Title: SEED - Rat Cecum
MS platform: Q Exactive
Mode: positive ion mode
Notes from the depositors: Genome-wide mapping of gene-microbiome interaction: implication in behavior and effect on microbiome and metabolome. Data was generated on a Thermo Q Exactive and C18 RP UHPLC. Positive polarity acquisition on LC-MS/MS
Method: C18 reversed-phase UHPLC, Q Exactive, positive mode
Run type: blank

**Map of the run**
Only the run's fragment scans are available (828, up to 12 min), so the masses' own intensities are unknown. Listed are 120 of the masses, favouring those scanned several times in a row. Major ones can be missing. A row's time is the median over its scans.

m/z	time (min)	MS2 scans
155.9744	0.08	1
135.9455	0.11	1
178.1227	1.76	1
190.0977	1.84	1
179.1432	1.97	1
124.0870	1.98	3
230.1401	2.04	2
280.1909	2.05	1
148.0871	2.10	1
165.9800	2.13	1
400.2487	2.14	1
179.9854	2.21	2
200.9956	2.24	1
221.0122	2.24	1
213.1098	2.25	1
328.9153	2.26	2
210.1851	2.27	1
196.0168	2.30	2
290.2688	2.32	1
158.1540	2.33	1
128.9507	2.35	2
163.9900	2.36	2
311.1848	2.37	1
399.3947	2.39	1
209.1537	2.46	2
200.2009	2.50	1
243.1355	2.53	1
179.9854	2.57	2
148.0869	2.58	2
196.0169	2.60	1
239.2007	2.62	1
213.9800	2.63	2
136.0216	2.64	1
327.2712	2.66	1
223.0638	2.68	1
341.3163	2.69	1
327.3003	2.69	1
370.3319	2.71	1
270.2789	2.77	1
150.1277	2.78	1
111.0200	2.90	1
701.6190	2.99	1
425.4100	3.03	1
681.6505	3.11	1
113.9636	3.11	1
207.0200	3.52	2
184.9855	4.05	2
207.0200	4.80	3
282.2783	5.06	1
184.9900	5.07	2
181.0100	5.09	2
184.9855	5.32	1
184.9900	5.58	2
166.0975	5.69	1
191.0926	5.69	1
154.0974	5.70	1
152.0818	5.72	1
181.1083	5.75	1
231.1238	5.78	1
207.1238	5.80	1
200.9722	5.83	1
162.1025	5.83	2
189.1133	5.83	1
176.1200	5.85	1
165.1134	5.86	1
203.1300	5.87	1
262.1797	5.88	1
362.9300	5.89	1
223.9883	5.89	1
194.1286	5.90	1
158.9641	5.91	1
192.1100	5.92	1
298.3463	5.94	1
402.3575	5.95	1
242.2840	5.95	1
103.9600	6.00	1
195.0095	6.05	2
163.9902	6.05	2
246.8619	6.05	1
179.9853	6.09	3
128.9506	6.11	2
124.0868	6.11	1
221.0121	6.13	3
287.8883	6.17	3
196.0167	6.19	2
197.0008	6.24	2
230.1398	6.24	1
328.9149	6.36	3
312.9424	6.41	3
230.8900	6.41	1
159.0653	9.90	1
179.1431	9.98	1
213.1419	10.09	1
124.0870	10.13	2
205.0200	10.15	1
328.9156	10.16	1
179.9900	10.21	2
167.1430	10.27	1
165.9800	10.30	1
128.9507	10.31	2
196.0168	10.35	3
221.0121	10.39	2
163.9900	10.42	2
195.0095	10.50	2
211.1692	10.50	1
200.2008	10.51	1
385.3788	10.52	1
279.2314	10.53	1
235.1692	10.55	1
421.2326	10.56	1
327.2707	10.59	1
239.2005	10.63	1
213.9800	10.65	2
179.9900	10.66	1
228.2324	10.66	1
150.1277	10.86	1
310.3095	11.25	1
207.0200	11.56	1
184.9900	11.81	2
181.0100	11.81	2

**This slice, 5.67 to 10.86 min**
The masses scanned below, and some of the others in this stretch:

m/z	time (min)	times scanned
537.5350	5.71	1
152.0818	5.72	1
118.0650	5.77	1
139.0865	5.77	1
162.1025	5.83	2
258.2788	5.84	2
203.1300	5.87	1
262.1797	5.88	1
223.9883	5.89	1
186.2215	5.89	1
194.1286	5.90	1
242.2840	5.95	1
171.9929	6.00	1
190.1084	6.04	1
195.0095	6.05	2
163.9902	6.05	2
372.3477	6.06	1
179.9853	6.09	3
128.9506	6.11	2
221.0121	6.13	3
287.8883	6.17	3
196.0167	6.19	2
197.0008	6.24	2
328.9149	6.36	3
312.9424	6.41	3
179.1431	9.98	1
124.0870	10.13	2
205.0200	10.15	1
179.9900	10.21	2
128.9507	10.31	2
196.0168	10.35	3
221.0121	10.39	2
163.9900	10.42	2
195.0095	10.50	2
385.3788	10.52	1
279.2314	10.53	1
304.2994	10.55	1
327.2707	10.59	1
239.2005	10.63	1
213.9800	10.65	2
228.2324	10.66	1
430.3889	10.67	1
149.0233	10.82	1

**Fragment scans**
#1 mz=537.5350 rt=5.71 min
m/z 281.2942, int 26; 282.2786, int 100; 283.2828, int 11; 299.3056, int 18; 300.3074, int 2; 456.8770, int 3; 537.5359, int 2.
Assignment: C34H69N2O2+; most likely C34H68N2O2 as [M+H]+. No structure assigned.
Fragment ions:
281.2942 C18H37N2+
282.2786 C18H36NO+
299.3056 C18H39N2O+
537.5359 C34H69N2O2+ precursor
Candidates for C34H68N2O2 [M+H]+, with the chance of each:
58% N-[2-(hexadecanoylamino)ethyl]hexadecanamide, CCCCCCCCCCCCCCCC(=O)NCCNC(=O)CCCCCCCCCCCCCCC
42% none of these

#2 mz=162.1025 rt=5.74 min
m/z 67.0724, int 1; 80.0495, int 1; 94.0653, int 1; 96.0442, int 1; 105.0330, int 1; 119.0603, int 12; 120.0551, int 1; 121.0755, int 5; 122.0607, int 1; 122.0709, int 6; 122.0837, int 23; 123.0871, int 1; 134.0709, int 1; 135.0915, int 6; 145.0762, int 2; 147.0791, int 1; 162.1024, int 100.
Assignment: C9H12N3+; most likely C9H11N3 as [M+H]+. No structure assigned.
Fragment ions:
80.0495 C5H6N+ (loss of C4H6N2)
94.0653 C6H8N+ (loss of C3H4N2)
119.0603 C7H7N2+ (loss of C2H5N)
121.0755 C7H9N2+ (loss of C2H3N)
122.0709 C6H8N3+ (loss of C3H4)
122.0837 C7H10N2+•
134.0709 C7H8N3+ (loss of C2H4)
135.0915 C8H11N2+ (loss of HCN)
145.0762 C9H9N2+ (loss of NH3)
162.1024 C9H12N3+ precursor

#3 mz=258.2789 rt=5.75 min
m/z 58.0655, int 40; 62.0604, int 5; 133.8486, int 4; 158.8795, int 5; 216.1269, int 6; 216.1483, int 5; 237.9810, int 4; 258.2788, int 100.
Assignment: Composition C16H36NO+; not identified further.
Fragment ions:
58.0655 C3H8N+
62.0604 C2H8NO+
258.2788 C16H36NO+ precursor

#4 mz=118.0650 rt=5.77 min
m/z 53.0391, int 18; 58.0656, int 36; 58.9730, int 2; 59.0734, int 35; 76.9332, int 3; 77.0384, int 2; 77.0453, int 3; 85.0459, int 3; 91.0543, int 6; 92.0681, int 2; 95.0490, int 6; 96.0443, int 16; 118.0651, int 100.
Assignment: Composition C8H8N+; not identified further.

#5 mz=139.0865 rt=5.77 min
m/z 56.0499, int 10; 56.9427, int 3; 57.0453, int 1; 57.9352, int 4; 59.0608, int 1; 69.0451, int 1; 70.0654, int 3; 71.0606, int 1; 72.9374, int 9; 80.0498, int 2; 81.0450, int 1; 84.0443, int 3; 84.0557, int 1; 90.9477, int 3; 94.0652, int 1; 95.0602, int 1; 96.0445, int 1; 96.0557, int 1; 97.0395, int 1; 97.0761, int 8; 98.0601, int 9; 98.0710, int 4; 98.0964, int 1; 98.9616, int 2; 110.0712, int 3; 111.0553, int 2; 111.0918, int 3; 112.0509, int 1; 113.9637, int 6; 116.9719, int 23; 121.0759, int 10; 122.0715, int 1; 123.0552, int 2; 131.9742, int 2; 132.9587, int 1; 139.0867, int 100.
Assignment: Composition C7H11N2O+; not identified further.

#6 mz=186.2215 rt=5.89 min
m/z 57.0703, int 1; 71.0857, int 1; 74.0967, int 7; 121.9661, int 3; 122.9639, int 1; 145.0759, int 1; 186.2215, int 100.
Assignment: Composition C12H28N+; not identified further. Likely class: Organonitrogen compounds.
Fragment ions:
57.0703 C4H9+
71.0857 C5H11+
74.0967 C4H12N+
186.2215 C12H28N+ precursor

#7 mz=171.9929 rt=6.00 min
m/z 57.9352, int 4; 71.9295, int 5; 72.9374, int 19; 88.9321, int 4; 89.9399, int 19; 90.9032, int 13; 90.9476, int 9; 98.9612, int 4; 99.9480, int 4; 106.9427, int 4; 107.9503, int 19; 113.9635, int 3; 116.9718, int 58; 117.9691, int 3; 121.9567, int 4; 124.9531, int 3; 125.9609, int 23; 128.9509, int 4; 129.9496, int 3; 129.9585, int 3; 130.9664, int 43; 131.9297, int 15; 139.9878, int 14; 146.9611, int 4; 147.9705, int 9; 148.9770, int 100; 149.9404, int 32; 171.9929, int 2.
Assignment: Likely inorganic or metal-containing ion.

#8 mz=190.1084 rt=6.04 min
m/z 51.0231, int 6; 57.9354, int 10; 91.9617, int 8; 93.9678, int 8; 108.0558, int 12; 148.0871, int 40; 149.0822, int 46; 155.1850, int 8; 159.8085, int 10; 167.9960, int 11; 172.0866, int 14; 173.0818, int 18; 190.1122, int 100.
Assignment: Mass differences fit NH3 to 173.0818. No confident formula. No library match.

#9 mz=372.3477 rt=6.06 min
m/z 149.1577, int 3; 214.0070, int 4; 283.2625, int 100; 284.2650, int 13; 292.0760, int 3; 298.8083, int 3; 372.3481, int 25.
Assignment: Composition C22H46NO3+; not identified further.
Fragment ions:
283.2625 C18H35O2+ (loss of C4H11NO)
372.3481 C22H46NO3+ precursor

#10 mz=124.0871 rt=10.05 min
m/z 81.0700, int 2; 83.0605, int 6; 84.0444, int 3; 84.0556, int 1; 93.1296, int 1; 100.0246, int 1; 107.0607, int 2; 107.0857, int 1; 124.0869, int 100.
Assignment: Composition C6H10N3+; not identified further. Likely class: Diazines.
Fragment ions:
83.0605 C4H7N2+ (loss of C2H3N)
84.0556 C3H6N3+ (loss of C3H4)
107.0607 C6H7N2+ (loss of NH3)
124.0869 C6H10N3+ precursor

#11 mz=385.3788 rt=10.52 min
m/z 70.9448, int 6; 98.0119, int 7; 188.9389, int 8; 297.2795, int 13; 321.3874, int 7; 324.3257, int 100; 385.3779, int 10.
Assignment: Best ion formula, uncertain: C23H49N2O2+.
Fragment ions:
297.2795 C19H37O2+ (loss of C4H12N2)
324.3257 C21H42NO+ (loss of C2H7NO)
385.3779 C23H49N2O2+ precursor
Candidates for C23H48N2O2 [M+H]+, with the chance of each:
31% N,N-dimethyl-3-(octadecanoylamino)propan-1-amine oxide, CCCCCCCCCCCCCCCCCC(=O)NCCC[N+](C)(C)[O-]
69% none of these

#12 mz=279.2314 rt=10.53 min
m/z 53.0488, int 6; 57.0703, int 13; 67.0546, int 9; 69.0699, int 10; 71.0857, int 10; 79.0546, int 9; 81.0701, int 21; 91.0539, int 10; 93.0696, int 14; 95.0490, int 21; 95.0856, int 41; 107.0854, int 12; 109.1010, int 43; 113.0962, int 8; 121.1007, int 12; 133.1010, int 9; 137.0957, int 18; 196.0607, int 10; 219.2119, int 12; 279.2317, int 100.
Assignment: Composition C18H31O2+; not identified further. Likely class: Fatty Acyls.
Fragment ions:
57.0703 C4H9+
67.0546 C5H7+
69.0699 C5H9+
71.0857 C5H11+
79.0546 C6H7+
81.0701 C6H9+
91.0539 C7H7+
93.0696 C7H9+
95.0490 C6H7O+
95.0856 C7H11+
107.0854 C8H11+
109.1010 C8H13+
113.0962 C7H13O+
121.1007 C9H13+
133.1010 C10H13+
137.0957 C9H13O+
279.2317 C18H31O2+ precursor

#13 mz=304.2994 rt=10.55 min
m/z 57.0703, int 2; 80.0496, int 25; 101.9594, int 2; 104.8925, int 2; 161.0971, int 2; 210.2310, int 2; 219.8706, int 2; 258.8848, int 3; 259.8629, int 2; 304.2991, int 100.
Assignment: [M]+ of C21H38N: Cetylpyridinium, CCCCCCCCCCCCCCCC[n+]1ccccc1, or an isomer much like it. Likely class: Pyridines and derivatives.
Fragment ions:
57.0703 C4H9+
80.0496 C5H6N+
304.2991 C21H38N+ precursor

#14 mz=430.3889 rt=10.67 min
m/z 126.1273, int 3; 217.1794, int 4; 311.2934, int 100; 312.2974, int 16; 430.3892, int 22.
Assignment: Composition C25H52NO4+; not identified further.
Fragment ions:
311.2934 C20H39O2+
430.3892 C25H52NO4+ precursor

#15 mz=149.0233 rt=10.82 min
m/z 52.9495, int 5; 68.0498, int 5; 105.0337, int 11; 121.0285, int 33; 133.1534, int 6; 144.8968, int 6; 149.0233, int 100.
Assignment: Composition C8H5O3+; not identified further.
Fragment ions:
105.0337 C7H5O+ (loss of CO2)
121.0285 C7H5O2+ (loss of CO)
149.0233 C8H5O3+ precursor

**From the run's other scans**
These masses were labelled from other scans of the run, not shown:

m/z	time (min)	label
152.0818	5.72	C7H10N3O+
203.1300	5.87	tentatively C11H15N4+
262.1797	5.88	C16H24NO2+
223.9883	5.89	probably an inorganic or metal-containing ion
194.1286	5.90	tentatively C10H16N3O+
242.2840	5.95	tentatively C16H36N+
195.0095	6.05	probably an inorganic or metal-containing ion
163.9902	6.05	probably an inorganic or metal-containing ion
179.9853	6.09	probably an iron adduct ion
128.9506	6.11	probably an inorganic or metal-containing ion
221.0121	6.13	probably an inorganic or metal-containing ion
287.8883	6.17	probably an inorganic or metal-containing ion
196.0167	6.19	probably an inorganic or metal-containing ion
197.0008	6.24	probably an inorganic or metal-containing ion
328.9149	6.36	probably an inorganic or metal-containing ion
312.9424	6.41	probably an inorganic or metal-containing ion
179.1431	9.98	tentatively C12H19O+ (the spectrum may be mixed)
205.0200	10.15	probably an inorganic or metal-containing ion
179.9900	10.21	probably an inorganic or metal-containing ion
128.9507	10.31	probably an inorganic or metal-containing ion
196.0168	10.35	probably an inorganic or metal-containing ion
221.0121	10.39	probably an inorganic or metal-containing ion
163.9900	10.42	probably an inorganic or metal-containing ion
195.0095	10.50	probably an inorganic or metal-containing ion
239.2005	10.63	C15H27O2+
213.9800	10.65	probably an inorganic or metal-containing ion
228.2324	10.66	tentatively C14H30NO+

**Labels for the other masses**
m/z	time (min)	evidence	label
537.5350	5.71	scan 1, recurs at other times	probably C34H68N2O2 [M+H]+ (perhaps background, or a peak's tail)
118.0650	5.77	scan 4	probably C8H8N+
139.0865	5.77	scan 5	probably C7H11N2O+
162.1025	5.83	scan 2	probably C9H11N3 [M+H]+
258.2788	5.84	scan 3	C16H36NO+
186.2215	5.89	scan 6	C12H28N+
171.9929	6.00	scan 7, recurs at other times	probably an inorganic or metal-containing ion (perhaps background, or a peak's tail)
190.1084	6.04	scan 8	not assigned
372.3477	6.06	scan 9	C22H46NO3+
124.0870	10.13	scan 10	C6H10N3+
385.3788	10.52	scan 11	tentatively C23H49N2O2+
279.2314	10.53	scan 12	C18H31O2+
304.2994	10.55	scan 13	Cetylpyridinium or an isomer, C21H38N [M]+, usually a lab contaminant
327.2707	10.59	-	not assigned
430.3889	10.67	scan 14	C25H52NO4+
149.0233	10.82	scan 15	C8H5O3+